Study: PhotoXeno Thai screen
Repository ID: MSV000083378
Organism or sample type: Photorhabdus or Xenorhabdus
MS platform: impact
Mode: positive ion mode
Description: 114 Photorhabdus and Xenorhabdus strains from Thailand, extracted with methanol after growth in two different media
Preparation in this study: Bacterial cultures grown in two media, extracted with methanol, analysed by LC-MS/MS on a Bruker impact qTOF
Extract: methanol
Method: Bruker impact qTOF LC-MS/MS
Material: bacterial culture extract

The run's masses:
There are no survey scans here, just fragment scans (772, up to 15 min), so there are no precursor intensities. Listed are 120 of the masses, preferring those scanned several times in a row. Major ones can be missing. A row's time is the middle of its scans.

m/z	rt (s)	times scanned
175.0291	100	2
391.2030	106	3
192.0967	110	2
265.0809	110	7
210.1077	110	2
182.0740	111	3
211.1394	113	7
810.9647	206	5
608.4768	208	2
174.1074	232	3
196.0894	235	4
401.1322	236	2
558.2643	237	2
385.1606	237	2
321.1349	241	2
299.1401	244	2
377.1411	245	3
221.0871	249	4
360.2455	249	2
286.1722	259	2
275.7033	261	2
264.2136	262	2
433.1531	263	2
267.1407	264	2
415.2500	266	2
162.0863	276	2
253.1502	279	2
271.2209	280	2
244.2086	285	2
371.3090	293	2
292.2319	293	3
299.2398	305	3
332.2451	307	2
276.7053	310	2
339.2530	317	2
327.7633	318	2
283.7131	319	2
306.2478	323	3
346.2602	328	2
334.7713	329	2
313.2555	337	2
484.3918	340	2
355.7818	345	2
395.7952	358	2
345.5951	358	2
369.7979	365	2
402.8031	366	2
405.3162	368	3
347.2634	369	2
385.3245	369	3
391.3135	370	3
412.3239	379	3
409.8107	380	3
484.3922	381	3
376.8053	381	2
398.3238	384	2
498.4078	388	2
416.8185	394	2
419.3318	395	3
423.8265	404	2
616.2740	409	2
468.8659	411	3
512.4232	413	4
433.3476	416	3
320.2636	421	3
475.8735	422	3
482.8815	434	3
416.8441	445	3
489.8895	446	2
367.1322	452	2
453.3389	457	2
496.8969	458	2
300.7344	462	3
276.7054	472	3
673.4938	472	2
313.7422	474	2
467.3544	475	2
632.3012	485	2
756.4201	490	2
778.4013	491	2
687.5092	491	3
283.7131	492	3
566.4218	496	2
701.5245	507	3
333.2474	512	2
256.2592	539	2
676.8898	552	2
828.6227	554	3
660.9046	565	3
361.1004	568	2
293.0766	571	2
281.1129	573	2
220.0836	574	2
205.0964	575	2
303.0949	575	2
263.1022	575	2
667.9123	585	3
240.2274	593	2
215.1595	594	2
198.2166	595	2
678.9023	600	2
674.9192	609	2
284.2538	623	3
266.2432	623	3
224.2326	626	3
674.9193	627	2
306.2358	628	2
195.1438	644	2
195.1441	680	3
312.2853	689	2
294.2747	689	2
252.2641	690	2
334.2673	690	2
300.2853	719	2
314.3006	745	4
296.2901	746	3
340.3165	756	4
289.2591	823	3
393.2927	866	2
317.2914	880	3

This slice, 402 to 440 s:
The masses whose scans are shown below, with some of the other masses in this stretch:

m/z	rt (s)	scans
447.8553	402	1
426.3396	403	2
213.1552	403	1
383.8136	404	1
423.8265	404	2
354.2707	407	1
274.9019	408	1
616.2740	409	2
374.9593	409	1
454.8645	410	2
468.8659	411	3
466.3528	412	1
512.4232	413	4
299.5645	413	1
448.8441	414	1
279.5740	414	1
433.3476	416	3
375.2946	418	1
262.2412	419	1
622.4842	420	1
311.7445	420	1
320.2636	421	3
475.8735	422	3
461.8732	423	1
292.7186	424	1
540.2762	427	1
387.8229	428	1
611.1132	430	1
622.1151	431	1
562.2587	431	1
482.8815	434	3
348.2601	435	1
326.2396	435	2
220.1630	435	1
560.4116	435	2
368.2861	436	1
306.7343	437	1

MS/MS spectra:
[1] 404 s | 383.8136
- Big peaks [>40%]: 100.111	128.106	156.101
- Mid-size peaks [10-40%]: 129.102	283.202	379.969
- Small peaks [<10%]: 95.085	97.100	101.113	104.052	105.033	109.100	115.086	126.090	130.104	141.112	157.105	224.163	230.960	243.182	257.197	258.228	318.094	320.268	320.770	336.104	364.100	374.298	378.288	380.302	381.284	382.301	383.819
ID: Fragments with one fitting formula: 115.086 C5H11N2O+, 100.111 C6H14N+.

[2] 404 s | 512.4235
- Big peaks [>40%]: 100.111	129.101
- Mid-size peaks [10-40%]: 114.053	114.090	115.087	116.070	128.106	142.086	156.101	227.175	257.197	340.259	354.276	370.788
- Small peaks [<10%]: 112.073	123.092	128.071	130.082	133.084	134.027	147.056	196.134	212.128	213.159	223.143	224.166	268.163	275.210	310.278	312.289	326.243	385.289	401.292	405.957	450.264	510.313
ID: Fragments with one fitting formula: 123.092 C7H11N2+, 116.070 C5H10NO2+, 115.087 C5H11N2O+, 100.111 C6H14N+.

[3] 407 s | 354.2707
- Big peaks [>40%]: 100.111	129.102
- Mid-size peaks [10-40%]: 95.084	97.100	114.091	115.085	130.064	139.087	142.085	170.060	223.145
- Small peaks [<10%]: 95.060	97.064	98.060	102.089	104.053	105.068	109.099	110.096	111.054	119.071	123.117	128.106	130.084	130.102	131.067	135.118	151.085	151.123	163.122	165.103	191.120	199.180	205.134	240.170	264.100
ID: Candidate ion formulas, none certain: C19H36N3O3+ 0.13. Fragments with one fitting formula: 151.123 C9H15N2+, 115.085 C5H11N2O+, 110.096 C7H12N+, 100.111 C6H14N+, 97.100 C7H13+.

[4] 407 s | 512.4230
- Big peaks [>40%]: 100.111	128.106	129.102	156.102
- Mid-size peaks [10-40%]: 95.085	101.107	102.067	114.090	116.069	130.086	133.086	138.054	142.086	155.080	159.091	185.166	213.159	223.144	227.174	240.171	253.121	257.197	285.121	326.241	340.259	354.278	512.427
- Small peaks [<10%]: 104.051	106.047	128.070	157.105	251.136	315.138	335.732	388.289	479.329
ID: Fragments with one fitting formula: 116.069 C5H10NO2+, 101.107 C5H13N2+, 100.111 C6H14N+.

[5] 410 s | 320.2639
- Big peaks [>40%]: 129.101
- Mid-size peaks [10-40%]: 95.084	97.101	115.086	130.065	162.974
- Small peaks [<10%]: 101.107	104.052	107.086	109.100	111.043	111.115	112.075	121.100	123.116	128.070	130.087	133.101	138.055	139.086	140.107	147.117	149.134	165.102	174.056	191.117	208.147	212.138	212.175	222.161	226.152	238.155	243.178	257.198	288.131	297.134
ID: Fragments with one fitting formula: 115.086 C5H11N2O+, 107.086 C8H11+, 101.107 C5H13N2+, 97.101 C7H13+.

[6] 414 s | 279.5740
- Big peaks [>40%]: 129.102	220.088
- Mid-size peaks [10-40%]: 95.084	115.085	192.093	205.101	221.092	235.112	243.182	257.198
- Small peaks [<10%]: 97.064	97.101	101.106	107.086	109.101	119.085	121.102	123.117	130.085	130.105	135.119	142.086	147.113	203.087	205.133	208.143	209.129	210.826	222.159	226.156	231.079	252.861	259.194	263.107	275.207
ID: Unassigned.

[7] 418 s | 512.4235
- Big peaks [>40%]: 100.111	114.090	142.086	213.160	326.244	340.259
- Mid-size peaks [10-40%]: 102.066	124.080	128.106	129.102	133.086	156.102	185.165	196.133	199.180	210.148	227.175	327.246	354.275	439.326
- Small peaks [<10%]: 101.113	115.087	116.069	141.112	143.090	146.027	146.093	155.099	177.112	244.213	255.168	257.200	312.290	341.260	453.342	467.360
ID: Fragments with one fitting formula: 116.069 C5H10NO2+, 115.087 C5H11N2O+, 100.111 C6H14N+.

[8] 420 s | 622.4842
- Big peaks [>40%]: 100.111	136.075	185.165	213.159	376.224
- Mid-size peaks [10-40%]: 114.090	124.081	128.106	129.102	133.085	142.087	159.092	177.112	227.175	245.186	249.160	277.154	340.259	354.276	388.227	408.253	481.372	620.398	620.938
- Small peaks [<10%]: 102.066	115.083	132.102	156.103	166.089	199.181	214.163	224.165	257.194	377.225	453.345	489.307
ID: Fragments with one fitting formula: 156.103 C8H14NO2+, 100.111 C6H14N+.

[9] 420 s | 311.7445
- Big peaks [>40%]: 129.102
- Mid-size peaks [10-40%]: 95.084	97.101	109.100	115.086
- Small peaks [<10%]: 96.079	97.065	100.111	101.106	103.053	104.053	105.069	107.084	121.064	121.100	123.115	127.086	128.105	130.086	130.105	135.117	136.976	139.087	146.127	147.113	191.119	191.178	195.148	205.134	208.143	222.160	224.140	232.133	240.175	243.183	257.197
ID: Fragments with one fitting formula: 101.106 C5H13N2+, 100.111 C6H14N+, 97.101 C7H13+.

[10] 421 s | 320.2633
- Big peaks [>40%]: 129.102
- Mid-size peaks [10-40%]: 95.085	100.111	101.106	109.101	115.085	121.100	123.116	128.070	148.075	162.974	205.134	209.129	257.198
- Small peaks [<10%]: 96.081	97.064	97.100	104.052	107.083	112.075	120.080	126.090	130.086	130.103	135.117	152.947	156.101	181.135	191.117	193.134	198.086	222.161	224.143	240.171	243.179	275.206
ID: Fragments with one fitting formula: 115.085 C5H11N2O+, 101.106 C5H13N2+, 100.111 C6H14N+, 97.100 C7H13+, 96.081 C6H10N+.

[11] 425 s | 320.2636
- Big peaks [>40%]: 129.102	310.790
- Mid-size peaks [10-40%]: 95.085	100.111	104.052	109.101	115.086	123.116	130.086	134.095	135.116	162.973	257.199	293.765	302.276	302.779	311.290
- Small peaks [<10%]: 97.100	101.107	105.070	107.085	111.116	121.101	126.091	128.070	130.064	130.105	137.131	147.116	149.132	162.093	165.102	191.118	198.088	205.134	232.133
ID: Fragments with one fitting formula: 115.086 C5H11N2O+, 101.107 C5H13N2+, 100.111 C6H14N+, 97.100 C7H13+.

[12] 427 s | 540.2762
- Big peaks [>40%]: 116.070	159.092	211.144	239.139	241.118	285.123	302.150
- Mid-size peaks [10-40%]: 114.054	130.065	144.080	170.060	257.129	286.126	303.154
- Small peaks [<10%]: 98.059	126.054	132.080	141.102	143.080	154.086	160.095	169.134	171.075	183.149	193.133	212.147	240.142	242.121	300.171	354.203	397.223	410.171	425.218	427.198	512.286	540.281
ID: Likely formula C28H37N5O6 ([M+H]+, ion C28H38N5O6+). (p = 0.79).
Assigned peaks:
  540.281 precursor
  512.286 C27H38N5O5+ loss of CO
  425.218 C23H29N4O4+ loss of C5H9NO2
  211.144 C11H19N2O2+
  193.133 C11H17N2O+
  183.149 C10H19N2O+
  171.075 C7H11N2O3+
  170.060 C11H8NO+
  169.134 C9H17N2O+
  159.092 C10H11N2+
  144.080 C10H10N+
  143.080 C6H11N2O2+
  141.102 C7H13N2O+
  132.080 C9H10N+
  130.065 C9H8N+
  126.054 C6H8NO2+
  116.070 C5H10NO2+
  114.054 C5H8NO2+
  98.059 C5H8NO+

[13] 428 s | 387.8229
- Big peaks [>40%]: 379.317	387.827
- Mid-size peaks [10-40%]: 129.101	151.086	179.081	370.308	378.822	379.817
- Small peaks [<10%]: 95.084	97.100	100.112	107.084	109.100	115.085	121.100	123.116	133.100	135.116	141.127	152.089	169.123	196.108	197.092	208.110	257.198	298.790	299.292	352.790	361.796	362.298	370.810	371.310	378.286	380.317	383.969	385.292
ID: Fragments with one fitting formula: 115.085 C5H11N2O+, 100.112 C6H14N+, 97.100 C7H13+.

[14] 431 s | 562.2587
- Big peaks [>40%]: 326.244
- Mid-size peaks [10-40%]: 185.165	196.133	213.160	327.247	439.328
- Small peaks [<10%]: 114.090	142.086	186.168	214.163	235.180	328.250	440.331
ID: Comes out with scan 12, and the two masses fit one molecule, C28H37N5O6, as [M+H]+ there and [M+Na]+ here. The ion is then C28H37N5NaO6+.
Assigned peaks:
  196.133 C11H18NO2+
  185.165 C10H21N2O+
  142.086 C7H12NO2+

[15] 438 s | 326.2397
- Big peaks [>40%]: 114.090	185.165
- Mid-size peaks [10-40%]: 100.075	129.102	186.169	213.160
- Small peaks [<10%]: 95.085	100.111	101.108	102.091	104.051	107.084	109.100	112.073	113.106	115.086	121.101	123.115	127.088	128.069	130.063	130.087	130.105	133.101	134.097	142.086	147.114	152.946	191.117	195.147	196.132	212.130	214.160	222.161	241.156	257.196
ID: Candidate ion formulas, none certain: C17H32N3O3+ 0.08. Fragments with one fitting formula: 100.111 C6H14N+.

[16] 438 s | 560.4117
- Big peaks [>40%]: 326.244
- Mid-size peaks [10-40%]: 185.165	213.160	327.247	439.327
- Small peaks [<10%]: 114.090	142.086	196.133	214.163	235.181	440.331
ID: Tentatively CNC(C(=O)NC(C(=O)N(C)C(C(=O)N(C)C(C(=O)NCCc1ccccc1)C(C)C)C(C)C)C(C)C)C(C)C or a related isomer (C31H53N5O4, [M+H]+). (p = 0.55).
Assigned peaks:
  213.160 C11H21N2O2+
  196.133 C11H18NO2+
  185.165 C10H21N2O+

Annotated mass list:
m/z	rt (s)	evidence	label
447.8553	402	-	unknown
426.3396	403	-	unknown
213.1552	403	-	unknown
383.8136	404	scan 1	unknown
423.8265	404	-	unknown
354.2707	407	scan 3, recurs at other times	unknown (perhaps background, or a peak's tail)
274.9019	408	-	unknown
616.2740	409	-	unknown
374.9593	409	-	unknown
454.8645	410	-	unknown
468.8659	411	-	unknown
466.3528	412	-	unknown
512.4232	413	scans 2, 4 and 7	unknown
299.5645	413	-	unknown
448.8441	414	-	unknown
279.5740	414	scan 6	unknown
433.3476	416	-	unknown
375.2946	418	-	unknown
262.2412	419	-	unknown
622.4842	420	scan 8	unknown
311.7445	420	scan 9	unknown
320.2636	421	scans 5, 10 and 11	unknown
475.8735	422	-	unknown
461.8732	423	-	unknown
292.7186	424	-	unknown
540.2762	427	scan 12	probably C28H37N5O6 [M+H]+
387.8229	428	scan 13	unknown
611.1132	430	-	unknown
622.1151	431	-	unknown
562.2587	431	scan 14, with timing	probably [M+Na]+ of the molecule that gives 540.2762 (C28H37N5O6)
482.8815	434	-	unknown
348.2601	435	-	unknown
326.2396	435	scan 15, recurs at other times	unknown (perhaps background, or a peak's tail)
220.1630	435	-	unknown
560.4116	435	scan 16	tentatively CNC(C(=O)NC(C(=O)N(C)C(C(=O)N(C)C(C(=O)NCCc1ccccc1)C(C)C)C(C)C)C(C)C)C(C)C or an isomer, C31H53N5O4 [M+H]+
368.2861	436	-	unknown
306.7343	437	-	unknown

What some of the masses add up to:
- At 427 s, 2 masses probably come from one molecule, C28H37N5O6: 540.2762 [M+H]+ and 562.2587 [M+Na]+.